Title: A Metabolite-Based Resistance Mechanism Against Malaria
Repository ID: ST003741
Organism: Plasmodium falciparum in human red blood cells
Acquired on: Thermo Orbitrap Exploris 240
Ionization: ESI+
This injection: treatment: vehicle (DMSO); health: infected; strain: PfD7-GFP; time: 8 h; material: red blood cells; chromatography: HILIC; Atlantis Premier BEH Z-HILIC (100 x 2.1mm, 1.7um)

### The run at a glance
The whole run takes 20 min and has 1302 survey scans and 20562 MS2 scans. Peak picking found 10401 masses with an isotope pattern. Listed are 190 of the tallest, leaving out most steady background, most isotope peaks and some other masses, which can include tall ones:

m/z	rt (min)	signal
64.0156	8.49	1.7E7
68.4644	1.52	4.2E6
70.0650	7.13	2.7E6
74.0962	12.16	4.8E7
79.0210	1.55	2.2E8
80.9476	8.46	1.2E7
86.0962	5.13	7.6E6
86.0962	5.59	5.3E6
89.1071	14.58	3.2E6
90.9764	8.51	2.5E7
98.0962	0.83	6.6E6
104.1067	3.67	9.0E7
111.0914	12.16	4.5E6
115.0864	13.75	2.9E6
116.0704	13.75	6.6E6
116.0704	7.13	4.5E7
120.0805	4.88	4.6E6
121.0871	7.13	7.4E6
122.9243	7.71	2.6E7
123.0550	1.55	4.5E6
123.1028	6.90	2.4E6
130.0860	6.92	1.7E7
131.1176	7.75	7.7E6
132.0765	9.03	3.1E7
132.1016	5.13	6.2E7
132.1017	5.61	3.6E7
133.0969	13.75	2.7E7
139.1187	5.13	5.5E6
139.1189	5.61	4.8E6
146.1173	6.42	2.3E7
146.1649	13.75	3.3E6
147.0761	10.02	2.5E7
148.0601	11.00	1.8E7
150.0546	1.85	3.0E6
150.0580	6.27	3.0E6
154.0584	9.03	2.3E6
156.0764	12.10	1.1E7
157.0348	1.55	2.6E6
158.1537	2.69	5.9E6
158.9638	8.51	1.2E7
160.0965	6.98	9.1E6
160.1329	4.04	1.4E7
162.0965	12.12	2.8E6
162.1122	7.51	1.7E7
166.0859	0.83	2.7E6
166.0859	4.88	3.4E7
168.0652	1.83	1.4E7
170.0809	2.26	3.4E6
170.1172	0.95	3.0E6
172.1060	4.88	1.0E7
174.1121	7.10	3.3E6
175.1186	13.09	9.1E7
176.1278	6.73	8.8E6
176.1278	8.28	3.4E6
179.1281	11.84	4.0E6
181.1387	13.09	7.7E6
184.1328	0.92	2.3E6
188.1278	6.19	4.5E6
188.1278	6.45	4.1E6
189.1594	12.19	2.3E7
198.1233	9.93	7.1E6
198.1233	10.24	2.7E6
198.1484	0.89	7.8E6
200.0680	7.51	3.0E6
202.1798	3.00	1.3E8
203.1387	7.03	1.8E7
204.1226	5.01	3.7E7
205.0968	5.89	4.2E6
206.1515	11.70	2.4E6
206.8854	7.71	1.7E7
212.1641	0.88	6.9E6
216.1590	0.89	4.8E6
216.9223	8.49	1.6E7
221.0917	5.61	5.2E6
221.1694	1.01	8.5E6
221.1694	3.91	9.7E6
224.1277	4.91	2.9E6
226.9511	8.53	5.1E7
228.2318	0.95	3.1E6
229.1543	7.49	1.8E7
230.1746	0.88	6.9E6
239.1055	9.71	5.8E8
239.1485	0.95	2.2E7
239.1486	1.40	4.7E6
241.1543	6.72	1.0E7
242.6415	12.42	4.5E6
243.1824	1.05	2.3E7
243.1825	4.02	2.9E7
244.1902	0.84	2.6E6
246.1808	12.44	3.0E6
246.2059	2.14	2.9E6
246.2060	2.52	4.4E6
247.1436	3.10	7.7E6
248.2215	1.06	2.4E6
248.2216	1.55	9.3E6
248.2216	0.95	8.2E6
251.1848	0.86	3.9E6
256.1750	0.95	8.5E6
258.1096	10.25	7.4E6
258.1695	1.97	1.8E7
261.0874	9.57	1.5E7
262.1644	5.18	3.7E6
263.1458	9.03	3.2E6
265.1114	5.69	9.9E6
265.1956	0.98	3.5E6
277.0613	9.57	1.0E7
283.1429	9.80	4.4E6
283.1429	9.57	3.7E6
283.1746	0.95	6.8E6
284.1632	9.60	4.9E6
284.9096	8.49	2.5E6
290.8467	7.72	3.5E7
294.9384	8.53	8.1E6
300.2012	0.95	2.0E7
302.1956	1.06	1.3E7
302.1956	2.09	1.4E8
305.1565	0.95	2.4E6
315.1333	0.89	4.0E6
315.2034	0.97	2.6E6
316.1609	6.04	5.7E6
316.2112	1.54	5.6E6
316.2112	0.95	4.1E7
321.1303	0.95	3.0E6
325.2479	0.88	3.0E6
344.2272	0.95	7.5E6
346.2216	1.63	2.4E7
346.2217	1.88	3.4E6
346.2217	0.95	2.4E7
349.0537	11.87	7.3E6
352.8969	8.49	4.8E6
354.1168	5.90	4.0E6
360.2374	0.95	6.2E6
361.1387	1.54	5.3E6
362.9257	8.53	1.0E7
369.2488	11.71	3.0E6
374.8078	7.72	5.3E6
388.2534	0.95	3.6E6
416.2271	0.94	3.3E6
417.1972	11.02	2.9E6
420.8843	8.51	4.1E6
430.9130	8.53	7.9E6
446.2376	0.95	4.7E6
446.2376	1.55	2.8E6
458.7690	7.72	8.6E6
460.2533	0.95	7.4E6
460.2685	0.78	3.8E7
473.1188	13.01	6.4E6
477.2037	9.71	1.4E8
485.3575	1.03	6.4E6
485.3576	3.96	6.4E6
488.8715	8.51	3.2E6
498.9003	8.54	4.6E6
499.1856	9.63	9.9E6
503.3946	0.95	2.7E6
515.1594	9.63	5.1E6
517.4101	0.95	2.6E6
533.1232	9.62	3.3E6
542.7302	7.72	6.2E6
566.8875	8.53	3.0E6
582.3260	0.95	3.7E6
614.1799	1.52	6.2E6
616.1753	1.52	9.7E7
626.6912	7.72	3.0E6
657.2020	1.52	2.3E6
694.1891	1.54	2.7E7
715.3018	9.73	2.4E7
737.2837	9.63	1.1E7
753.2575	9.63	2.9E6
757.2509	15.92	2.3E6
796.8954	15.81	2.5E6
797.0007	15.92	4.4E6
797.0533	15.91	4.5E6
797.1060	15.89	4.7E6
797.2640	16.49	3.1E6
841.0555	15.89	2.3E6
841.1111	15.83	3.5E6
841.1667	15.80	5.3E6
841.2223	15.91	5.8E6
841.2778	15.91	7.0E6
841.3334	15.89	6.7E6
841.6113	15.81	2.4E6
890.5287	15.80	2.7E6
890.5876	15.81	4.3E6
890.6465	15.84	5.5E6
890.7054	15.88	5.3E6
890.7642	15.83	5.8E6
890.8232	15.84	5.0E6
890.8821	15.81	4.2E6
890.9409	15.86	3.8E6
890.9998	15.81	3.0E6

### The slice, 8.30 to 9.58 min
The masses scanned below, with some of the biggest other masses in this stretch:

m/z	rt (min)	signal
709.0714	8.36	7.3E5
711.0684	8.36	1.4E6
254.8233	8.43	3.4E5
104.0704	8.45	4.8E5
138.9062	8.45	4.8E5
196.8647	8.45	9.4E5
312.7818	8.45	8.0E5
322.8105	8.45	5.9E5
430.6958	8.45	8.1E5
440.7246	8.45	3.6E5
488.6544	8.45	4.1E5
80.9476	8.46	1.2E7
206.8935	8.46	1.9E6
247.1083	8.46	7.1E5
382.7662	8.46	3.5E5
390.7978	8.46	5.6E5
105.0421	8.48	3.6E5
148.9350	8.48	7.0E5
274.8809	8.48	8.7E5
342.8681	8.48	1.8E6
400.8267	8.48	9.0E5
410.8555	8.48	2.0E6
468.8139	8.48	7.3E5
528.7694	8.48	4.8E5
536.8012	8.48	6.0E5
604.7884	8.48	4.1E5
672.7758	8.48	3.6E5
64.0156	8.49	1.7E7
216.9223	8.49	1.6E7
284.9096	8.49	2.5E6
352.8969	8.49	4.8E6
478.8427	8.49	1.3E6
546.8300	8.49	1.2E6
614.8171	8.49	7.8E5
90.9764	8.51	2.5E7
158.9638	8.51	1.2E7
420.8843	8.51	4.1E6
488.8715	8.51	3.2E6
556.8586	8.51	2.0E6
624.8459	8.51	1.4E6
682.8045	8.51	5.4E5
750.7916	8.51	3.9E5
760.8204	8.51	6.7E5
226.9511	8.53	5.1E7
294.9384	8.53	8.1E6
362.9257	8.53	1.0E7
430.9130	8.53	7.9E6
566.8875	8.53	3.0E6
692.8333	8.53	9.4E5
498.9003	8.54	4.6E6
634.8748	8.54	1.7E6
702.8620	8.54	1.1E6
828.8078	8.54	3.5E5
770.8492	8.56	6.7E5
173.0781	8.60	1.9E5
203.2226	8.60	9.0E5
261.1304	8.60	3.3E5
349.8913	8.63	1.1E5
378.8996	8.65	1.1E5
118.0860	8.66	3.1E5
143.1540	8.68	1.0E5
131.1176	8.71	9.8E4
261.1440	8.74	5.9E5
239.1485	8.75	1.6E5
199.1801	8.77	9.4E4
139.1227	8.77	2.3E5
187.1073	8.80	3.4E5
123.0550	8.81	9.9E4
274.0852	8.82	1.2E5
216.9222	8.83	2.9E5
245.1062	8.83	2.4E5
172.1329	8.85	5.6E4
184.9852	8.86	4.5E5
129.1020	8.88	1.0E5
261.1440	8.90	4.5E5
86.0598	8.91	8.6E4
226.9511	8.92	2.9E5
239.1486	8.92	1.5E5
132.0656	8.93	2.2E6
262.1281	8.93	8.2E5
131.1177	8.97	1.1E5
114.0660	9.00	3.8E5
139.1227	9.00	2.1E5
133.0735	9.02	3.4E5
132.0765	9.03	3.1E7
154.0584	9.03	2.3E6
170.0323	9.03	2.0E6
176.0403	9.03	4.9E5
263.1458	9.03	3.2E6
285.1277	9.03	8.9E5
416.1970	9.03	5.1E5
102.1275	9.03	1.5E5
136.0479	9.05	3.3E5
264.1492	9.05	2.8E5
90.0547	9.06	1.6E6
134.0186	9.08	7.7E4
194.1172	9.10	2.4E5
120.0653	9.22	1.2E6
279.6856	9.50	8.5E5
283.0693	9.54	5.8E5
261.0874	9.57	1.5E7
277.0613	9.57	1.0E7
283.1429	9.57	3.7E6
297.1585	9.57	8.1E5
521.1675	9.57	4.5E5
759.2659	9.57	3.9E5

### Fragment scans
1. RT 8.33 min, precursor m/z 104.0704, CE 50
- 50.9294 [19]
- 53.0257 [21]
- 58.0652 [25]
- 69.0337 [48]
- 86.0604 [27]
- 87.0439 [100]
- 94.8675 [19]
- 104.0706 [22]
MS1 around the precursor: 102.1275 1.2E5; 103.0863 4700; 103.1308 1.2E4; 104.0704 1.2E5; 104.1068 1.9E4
[M+H]+ of C4H9NO2, probably gamma-Aminobutyric acid, NCCCC(=O)O. Estimated probability 0.72.
Assigned peaks: 58.0652 C3H8N+; 69.0337 C4H5O+; 86.0604 C4H8NO+; 87.0439 C4H7O2+; 104.0706 C4H10NO2+ precursor
Candidates for C4H9NO2 [M+H]+, with the chance of each: 0.72 gamma-Aminobutyric acid, NCCCC(=O)O; 0.28 not listed

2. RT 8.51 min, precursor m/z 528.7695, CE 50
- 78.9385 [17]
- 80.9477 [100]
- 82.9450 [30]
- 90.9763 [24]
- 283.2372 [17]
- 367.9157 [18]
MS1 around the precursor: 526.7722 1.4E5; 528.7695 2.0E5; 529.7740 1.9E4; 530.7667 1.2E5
Reads as inorganic or metal-containing ion. Estimated probability 0.80.

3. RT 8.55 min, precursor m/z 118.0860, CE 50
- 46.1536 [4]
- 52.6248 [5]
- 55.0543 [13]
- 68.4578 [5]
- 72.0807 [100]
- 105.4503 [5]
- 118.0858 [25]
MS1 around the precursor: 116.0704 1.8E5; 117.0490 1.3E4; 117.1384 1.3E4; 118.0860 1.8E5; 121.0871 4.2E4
Composition C5H12NO2+; not identified further. Estimated probability 1.00. Class: Carboxylic acids and derivatives.
Assigned peaks: 55.0543 C4H7+; 72.0807 C4H10N+; 118.0858 C5H12NO2+ precursor

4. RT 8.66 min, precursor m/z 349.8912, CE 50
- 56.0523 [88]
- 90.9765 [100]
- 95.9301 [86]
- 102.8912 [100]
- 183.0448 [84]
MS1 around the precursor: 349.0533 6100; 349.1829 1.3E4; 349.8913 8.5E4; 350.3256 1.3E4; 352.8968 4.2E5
Reads as inorganic or metal-containing ion. Estimated probability 0.65.

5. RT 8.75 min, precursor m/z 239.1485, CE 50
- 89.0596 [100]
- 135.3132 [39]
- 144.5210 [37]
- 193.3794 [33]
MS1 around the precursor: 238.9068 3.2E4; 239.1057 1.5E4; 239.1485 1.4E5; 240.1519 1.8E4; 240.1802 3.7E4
Composition C10H23O6+; not identified further. This scan alone may not settle the call. Some main peaks are unassigned, so the spectrum may be mixed.

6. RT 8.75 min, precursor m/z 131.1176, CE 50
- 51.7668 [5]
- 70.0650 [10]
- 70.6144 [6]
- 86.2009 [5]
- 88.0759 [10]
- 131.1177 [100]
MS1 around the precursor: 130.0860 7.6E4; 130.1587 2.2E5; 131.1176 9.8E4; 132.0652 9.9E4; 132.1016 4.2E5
Likely formula C6H14N2O ([M+H]+, ion C6H15N2O+). This scan alone may not settle the call. Estimated probability 0.82.
Assigned peaks: 70.0650 C4H8N+; 88.0759 C4H10NO+; 131.1177 C6H15N2O+ precursor
Candidates for C6H14N2O [M+H]+, with the chance of each: 0.23 1-Piperazineethanol, OCCN1CCNCC1; 0.77 not listed

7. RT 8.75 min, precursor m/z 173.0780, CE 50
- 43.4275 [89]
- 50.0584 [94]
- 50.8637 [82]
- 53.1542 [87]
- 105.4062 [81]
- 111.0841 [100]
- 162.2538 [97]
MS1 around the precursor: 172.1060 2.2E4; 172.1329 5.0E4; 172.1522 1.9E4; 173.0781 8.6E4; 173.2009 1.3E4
Composition C6H14NaO4+; not identified further. Another ion of the same compound would help confirm this. Some main peaks are unassigned, so the spectrum may be mixed.

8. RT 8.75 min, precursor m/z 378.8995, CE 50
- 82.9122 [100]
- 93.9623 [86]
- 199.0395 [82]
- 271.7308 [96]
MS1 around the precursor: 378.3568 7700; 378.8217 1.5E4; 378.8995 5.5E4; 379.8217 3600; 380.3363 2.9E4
Reads as inorganic or metal-containing ion. Estimated probability 0.65.

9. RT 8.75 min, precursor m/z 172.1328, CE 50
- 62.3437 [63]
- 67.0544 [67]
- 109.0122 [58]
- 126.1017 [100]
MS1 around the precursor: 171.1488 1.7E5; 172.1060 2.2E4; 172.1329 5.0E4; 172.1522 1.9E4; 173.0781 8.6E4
Composition C9H18NO2+; not identified further. Some main peaks are unassigned, so the spectrum may be mixed. The spectrum may be mixed.

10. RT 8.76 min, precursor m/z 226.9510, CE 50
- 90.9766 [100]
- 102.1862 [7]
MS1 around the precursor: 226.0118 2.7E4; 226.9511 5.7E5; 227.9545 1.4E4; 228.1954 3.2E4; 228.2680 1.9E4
Reads as salt cluster ion. This scan alone may not settle the call. Estimated probability 0.95.

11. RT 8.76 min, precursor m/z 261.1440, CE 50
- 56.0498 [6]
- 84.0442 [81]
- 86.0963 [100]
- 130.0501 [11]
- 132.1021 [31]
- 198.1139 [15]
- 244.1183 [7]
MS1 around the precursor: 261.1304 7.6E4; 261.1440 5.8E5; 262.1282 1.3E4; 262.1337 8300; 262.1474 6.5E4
Putatively gamma-Glutamylleucine (C11H20N2O5, [M+H]+): CC(C)CC(NC(=O)CCC(N)C(=O)O)C(=O)O Stereochemistry is not determined.
Assigned peaks: 56.0498 C3H6N+; 84.0442 C4H6NO+; 86.0963 C5H12N+; 130.0501 C5H8NO3+; 132.1021 C6H14NO2+; 244.1183 C11H18NO5+

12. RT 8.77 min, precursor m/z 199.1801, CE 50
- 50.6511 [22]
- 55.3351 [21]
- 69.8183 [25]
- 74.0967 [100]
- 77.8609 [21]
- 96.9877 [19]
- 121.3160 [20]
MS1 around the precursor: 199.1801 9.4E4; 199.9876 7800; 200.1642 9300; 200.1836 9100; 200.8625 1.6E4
Composition C11H23N2O+; not identified further. This scan alone may not settle the call. Some main peaks are unassigned, so the spectrum may be mixed.

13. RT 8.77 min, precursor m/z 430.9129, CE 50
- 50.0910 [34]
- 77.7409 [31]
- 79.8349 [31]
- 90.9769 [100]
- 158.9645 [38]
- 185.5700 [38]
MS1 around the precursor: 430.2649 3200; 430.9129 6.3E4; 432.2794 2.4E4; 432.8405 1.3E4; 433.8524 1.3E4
Reads as salt cluster ion. Estimated probability 0.91.

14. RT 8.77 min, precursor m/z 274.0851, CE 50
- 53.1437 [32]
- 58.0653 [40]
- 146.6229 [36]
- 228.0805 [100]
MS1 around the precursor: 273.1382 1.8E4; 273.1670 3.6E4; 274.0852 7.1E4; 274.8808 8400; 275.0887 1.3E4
Ion formula probably C10H16N3O4S+. This scan alone may not settle the call. Estimated probability 0.73.
Assigned peaks: 58.0653 C3H8N+; 228.0805 C9H14N3O2S+

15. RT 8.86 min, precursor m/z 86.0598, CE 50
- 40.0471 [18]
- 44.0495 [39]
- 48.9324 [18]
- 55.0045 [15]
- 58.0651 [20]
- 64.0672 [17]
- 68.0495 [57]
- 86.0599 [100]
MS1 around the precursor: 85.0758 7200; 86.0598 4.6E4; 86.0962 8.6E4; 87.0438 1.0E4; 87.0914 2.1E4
Composition C4H8NO+; not identified further. May be an in-source fragment. Estimated probability 1.00.
Assigned peaks: 44.0495 C2H6N+; 58.0651 C3H8N+; 68.0495 C4H6N+; 86.0599 C4H8NO+ precursor

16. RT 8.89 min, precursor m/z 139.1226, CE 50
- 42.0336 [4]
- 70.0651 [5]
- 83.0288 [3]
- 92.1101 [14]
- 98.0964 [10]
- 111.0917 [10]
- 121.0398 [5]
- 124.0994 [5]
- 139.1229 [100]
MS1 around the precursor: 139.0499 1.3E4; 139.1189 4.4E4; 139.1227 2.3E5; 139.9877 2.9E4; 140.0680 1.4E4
Composition C8H15N2+; not identified further. Estimated probability 0.99.
Assigned peaks: 42.0336 C2H4N+; 70.0651 C4H8N+; 98.0964 C6H12N+; 111.0917 C6H11N2+; 139.1229 C8H15N2+ precursor

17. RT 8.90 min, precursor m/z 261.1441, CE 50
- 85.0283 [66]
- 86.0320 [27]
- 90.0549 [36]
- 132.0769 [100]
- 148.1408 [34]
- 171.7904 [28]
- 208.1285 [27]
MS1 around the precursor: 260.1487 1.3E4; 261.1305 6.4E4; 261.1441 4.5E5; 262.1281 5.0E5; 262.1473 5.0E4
Ion formula probably C11H21N2O5+. This scan alone may not settle the call.

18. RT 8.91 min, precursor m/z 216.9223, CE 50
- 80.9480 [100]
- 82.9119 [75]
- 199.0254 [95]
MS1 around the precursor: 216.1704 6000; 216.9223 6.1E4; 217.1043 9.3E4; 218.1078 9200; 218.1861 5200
Probably not a sample metabolite as such: salt cluster ion, C2H2O4ClNa4+. This scan alone may not settle the call. Estimated probability 0.95. The spectrum may be mixed.

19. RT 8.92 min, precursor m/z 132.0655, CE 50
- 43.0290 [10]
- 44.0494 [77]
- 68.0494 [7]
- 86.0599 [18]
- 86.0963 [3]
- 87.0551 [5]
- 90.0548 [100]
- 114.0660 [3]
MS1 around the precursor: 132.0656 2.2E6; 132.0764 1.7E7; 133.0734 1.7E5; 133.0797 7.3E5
Tentatively N-acetylalanine, CC(=O)NC(C)C(=O)O (C5H9NO3, [M+H]+). Estimated probability 0.69. Class: Carboxylic acids and derivatives. The spectrum may be mixed.
Assigned peaks: 44.0494 C2H6N+; 68.0494 C4H6N+; 86.0599 C4H8NO+; 90.0548 C3H8NO2+
Candidates for C5H9NO3 [M+H]+, with the chance of each: 0.69 N-acetylalanine, CC(=O)NC(C)C(=O)O; 0.31 not listed

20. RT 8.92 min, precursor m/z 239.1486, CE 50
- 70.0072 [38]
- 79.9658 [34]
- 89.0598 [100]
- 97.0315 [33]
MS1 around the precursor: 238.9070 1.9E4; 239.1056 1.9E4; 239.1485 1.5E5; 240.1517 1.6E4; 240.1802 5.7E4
Likely formula C10H22O6 ([M+H]+, ion C10H23O6+).

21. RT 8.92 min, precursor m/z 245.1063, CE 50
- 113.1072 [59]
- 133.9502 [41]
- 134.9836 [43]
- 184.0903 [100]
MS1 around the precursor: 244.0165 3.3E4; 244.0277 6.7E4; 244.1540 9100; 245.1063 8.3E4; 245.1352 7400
Composition C9H17N4O2S+; not identified further. This scan alone may not settle the call. Estimated probability 0.93.
Assigned peaks: 113.1072 C6H13N2+; 184.0903 C8H14N3S+

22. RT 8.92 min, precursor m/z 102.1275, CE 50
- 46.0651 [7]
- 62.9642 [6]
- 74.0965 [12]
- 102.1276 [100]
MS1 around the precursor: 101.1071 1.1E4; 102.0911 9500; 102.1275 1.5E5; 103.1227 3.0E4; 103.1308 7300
Likely formula C6H15N ([M+H]+, ion C6H16N+). Estimated probability 0.85. Class: Organonitrogen compounds.
Assigned peaks: 46.0651 C2H8N+; 74.0965 C4H12N+; 102.1276 C6H16N+ precursor
Candidates for C6H15N [M+H]+, with the chance of each: 0.45 Triethylamine, CCN(CC)CC; 0.06 hexylamine, CCCCCCN; 0.49 not listed

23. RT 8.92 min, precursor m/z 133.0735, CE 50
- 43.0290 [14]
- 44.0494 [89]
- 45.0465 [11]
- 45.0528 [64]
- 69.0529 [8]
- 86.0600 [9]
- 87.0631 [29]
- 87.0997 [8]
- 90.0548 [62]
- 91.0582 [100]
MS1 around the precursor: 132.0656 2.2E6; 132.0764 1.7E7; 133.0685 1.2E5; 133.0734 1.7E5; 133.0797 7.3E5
By mass alone: 90.0548 C3H8NO2+, 86.0600 C4H8NO+, 44.0494 C2H6N+. No formula scored well. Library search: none. The spectrum may be mixed.

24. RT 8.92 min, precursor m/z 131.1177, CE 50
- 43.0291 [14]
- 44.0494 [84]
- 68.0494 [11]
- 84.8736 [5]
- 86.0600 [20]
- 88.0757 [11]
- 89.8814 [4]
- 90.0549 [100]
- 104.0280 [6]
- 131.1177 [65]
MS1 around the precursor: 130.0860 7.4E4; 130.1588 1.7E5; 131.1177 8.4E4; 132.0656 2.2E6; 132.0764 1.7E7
Composition C6H15N2O+; not identified further. Estimated probability 0.98.
Assigned peaks: 44.0494 C2H6N+; 68.0494 C4H6N+; 86.0600 C4H8NO+; 88.0757 C4H10NO+; 131.1177 C6H15N2O+ precursor

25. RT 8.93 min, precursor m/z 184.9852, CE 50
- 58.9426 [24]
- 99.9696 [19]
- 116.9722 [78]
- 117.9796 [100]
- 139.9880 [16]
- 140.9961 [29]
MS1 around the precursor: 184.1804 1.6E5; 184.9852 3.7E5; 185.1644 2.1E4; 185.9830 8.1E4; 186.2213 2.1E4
Reads as inorganic or metal-containing ion. Estimated probability 0.80.

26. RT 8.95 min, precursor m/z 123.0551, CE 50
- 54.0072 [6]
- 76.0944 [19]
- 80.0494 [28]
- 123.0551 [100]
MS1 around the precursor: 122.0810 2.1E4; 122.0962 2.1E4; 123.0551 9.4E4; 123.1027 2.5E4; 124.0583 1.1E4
Likely formula C6H6N2O ([M+H]+, ion C6H7N2O+). Estimated probability 0.83.
Assigned peaks: 80.0494 C5H6N+; 123.0551 C6H7N2O+ precursor
Candidates for C6H6N2O [M+H]+, with the chance of each: 0.43 Nicotinamide, NC(=O)c1cccnc1; 0.11 Isonicotinamide, NC(=O)c1ccncc1; 0.08 4H-pyrrolo[1,2-e][1,2,5]oxadiazine, C1=NOc2cccn2C1; 0.38 not listed

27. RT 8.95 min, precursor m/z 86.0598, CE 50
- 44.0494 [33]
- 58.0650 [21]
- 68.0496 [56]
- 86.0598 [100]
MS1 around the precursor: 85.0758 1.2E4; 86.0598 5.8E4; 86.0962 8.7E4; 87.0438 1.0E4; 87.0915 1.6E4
Likely formula C4H7NO ([M+H]+, ion C4H8NO+). Estimated probability 0.87. The spectrum may be mixed.
Assigned peaks: 44.0494 C2H6N+; 58.0650 C3H8N+; 68.0496 C4H6N+; 86.0598 C4H8NO+ precursor

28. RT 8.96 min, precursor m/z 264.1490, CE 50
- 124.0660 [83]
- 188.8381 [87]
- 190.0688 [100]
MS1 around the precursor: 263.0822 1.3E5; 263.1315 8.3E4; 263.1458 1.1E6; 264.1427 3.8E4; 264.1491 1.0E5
Composition C8H19N6O4+; not identified further. What was isolated is the M+1 isotope of that ion.

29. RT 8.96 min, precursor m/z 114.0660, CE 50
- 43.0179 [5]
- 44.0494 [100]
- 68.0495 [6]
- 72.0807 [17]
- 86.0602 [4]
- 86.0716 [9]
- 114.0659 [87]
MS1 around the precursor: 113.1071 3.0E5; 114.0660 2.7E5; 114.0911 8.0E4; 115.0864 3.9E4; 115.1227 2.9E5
[M+H]+ of C4H7N3O, probably Creatinine, CN1CC(=O)NC1=N. Estimated probability 0.87.
Assigned peaks: 43.0179 C2H3O+; 44.0494 C2H6N+; 86.0716 C3H8N3+; 114.0659 C4H8N3O+ precursor
Candidates for C4H7N3O [M+H]+, with the chance of each: 0.87 Creatinine, CN1CC(=O)NC1=N; 0.13 not listed

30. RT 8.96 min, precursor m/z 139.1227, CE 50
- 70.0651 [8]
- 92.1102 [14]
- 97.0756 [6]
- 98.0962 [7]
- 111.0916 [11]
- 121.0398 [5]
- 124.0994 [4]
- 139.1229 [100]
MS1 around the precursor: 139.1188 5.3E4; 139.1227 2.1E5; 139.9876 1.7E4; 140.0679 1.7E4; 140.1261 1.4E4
Composition C8H15N2+; not identified further. Estimated probability 0.99.
Assigned peaks: 70.0651 C4H8N+; 97.0756 C5H9N2+; 98.0962 C6H12N+; 111.0916 C6H11N2+; 139.1229 C8H15N2+ precursor

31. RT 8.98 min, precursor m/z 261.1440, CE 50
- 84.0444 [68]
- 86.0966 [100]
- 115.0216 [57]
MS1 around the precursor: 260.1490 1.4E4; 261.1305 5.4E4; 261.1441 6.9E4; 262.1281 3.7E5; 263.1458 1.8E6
Ion formula probably C11H21N2O5+. Estimated probability 0.58.
Assigned peaks: 84.0444 C4H6NO+; 86.0966 C5H12N+
Candidates for C11H20N2O5 [M+H]+, with the chance of each: 0.28 gamma-Glu-Ile, CCC(C)C(NC(=O)CCC(N)C(=O)O)C(=O)O; 0.06 2-[[(4S)-4-amino-4-carboxybutanoyl]amino]hexanoic acid, CCCCC(NC(=O)CCC(N)C(=O)O)C(=O)O; 0.04 Gaburedin C, CCC(C)C(NC(=O)NCCCC(=O)O)C(=O)O; 0.04 Glu-Leu, CC(C)CC(NC(=O)C(N)CCC(=O)O)C(=O)O; 0.58 not listed

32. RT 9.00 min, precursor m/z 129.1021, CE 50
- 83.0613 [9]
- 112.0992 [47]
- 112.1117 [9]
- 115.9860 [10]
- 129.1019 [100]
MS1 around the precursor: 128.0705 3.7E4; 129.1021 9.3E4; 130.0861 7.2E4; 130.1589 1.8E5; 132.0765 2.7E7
Composition C6H13N2O+; not identified further. This scan alone may not settle the call. Estimated probability 0.94.
Assigned peaks: 83.0613 C4H7N2+; 129.1019 C6H13N2O+ precursor
Candidates for C6H12N2O [M+H]+, with the chance of each: 0.23 N-(3,4,5,6-tetrahydro-2H-azepin-7-yl)hydroxylamine, ONC1=NCCCCC1; 0.77 not listed

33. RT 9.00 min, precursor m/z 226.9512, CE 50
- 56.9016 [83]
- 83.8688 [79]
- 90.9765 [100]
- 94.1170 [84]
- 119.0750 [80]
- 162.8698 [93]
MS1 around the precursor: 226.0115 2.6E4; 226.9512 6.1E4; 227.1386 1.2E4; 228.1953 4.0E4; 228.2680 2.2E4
Reads as salt cluster ion. Estimated probability 0.65.

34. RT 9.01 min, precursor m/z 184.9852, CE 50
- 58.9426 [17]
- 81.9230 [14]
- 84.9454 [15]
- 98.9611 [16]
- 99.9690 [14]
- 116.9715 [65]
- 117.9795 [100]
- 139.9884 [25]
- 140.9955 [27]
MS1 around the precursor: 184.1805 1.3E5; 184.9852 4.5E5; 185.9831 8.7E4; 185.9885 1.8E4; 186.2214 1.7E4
Reads as inorganic or metal-containing ion. Estimated probability 0.80.

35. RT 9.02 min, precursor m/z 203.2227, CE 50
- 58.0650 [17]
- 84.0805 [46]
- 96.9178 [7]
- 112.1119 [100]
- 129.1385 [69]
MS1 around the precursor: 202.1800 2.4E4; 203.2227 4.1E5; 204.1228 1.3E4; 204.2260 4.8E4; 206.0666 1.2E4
C10H26N4, seen as [M+H]+; assigned to Spermine, NCCCNCCCCNCCCN. Estimated probability 0.93. Class: Organonitrogen compounds.
Assigned peaks: 58.0650 C3H8N+; 84.0805 C5H10N+; 129.1385 C7H17N2+ (piece *CCCCNCCCN)
Candidates for C10H26N4 [M+H]+, with the chance of each: 0.93 Spermine, NCCCNCCCCNCCCN; 0.07 not listed

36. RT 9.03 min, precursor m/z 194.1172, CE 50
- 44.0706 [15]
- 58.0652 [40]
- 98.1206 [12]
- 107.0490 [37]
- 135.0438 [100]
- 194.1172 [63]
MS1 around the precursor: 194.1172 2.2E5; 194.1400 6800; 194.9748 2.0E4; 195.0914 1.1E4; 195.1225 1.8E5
Mass differences fit C3H9N to 135.0438. By mass alone: 107.0490 C7H7O+, 58.0652 C3H8N+. No formula scored well. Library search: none.

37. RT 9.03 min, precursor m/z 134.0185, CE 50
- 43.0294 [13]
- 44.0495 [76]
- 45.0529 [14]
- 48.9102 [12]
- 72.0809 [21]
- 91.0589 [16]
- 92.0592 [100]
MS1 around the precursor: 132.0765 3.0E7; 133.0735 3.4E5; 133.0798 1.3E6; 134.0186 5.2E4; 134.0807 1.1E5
No formula scored well. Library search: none. The spectrum may be mixed.

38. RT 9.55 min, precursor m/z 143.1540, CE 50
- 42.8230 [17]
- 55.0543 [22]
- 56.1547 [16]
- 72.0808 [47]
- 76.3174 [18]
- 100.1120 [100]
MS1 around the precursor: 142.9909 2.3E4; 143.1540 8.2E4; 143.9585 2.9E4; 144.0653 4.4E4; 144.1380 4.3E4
Composition C8H19N2+; not identified further. Estimated probability 1.00.
Assigned peaks: 55.0543 C4H7+; 72.0808 C4H10N+; 100.1120 C6H14N+

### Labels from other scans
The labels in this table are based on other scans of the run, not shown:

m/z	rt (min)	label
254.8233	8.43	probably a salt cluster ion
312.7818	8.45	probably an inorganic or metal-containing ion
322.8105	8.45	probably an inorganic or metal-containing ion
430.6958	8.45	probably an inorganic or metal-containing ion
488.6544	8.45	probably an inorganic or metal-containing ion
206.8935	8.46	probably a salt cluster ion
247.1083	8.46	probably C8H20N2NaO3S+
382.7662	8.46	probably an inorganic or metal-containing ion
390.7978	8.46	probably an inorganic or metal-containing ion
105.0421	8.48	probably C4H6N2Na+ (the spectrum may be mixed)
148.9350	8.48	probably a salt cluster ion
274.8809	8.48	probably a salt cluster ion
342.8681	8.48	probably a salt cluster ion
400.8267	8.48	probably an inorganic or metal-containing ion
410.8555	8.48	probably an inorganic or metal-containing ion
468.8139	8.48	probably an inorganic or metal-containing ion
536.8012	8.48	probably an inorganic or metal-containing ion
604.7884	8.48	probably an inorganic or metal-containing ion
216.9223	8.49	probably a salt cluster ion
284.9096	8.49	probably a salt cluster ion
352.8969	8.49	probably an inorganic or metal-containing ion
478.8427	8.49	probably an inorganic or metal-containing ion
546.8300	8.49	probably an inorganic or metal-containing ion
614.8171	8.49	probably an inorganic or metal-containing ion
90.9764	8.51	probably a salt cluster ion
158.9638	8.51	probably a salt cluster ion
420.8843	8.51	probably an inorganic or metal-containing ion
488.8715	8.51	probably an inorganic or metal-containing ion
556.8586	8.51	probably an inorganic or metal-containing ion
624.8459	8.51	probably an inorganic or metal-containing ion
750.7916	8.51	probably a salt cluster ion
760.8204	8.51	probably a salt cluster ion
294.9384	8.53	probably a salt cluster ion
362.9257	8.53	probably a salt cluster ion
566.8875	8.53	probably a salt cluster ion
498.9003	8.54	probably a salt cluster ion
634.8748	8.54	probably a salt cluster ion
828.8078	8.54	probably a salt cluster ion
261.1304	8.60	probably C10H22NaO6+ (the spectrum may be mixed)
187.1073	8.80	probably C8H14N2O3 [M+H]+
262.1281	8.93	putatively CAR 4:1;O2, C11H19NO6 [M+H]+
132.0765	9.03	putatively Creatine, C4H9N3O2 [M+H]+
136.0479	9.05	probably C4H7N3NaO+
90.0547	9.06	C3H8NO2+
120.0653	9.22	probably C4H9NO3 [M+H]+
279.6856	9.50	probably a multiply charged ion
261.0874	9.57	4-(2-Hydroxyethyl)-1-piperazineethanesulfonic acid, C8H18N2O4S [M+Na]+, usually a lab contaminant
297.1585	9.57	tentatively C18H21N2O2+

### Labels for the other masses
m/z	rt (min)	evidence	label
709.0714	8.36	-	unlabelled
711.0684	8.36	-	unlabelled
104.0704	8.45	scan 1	likely gamma-Aminobutyric acid, C4H9NO2 [M+H]+
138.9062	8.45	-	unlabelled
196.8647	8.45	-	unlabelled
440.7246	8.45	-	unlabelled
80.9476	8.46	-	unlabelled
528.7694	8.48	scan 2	probably an inorganic or metal-containing ion
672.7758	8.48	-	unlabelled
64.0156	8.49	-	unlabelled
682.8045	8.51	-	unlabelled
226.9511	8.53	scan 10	probably a salt cluster ion
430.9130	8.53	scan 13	probably a salt cluster ion
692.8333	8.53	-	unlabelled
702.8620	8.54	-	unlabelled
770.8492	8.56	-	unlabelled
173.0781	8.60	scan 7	probably C6H14NaO4+ (the spectrum may be mixed)
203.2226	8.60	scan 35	Spermine, C10H26N4 [M+H]+
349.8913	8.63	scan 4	probably an inorganic or metal-containing ion
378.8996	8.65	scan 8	probably an inorganic or metal-containing ion
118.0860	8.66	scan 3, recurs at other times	C5H12NO2+ (perhaps background, or a peak's tail)
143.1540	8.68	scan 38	C8H19N2+
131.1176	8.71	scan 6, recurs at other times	probably C6H14N2O [M+H]+ (perhaps background, or a peak's tail)
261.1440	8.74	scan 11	putatively gamma-Glutamylleucine or an isomer, C11H20N2O5 [M+H]+
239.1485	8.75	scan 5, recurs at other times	probably C10H23O6+ (the spectrum may be mixed) (perhaps background, or a peak's tail)
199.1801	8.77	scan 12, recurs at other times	probably C11H23N2O+ (the spectrum may be mixed) (perhaps background, or a peak's tail)
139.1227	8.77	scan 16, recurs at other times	C8H15N2+ (perhaps background, or a peak's tail)
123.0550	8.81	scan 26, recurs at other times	probably C6H6N2O [M+H]+ (perhaps background, or a peak's tail)
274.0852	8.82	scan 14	tentatively C10H16N3O4S+
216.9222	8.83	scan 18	probably a salt cluster ion
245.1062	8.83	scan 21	probably C9H17N4O2S+
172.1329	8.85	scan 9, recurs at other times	probably C9H18NO2+ (the spectrum may be mixed) (perhaps background, or a peak's tail)
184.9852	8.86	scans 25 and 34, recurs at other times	probably an inorganic or metal-containing ion (perhaps background, or a peak's tail)
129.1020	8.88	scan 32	probably C6H13N2O+
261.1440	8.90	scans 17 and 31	tentatively C11H21N2O5+
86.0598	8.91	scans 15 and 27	probably C4H7NO [M+H]+ (the spectrum may be mixed)
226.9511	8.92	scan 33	probably a salt cluster ion
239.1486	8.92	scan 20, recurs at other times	probably C10H22O6 [M+H]+ (perhaps background, or a peak's tail)
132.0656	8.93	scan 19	tentatively N-acetylalanine, C5H9NO3 [M+H]+ (the spectrum may be mixed)
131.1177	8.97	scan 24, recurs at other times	C6H15N2O+ (perhaps background, or a peak's tail)
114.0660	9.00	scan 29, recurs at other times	likely Creatinine, C4H7N3O [M+H]+ (perhaps background, or a peak's tail)
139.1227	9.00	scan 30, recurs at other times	C8H15N2+ (perhaps background, or a peak's tail)
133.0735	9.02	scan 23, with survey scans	probably an isotope peak of 132.0765
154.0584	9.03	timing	probably [M+Na]+ of the molecule that gives 132.0765 (putatively Creatine)
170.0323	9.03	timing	probably [M+K]+ of the molecule that gives 132.0765 (putatively Creatine)
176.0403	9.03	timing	probably [M+2Na-H]+ of the molecule that gives 132.0765 (putatively Creatine)
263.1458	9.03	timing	probably [2M+H]+ of the molecule that gives 132.0765 (putatively Creatine)
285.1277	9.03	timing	probably [2M+Na]+ of the molecule that gives 132.0765 (putatively Creatine)
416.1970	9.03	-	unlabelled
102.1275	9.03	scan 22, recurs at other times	probably C6H15N [M+H]+ (perhaps background, or a peak's tail)
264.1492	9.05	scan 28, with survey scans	probably an isotope peak of 263.1458
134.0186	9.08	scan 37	unlabelled
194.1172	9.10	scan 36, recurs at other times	unlabelled (perhaps background, or a peak's tail)
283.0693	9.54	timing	probably [M+2Na-H]+ of the molecule that gives 261.0874 (C8H18N2O4S), usually a lab contaminant
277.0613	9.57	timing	probably [M+K]+ of the molecule that gives 261.0874 (C8H18N2O4S), usually a lab contaminant
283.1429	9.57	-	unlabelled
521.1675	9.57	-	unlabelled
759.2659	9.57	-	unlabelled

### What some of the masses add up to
- At 9.03 min, 6 masses probably come from one molecule, putatively Creatine (C4H9N3O2): 132.0765 [M+H]+, 154.0584 [M+Na]+, 170.0323 [M+K]+, 176.0403 [M+2Na-H]+, 263.1458 [2M+H]+ and 285.1277 [2M+Na]+.
- At 9.57 min, 3 masses probably come from one molecule, 4-(2-Hydroxyethyl)-1-piperazineethanesulfonic acid (C8H18N2O4S), usually a lab contaminant: 261.0874 [M+Na]+, 277.0613 [M+K]+ and 283.0693 [M+2Na-H]+.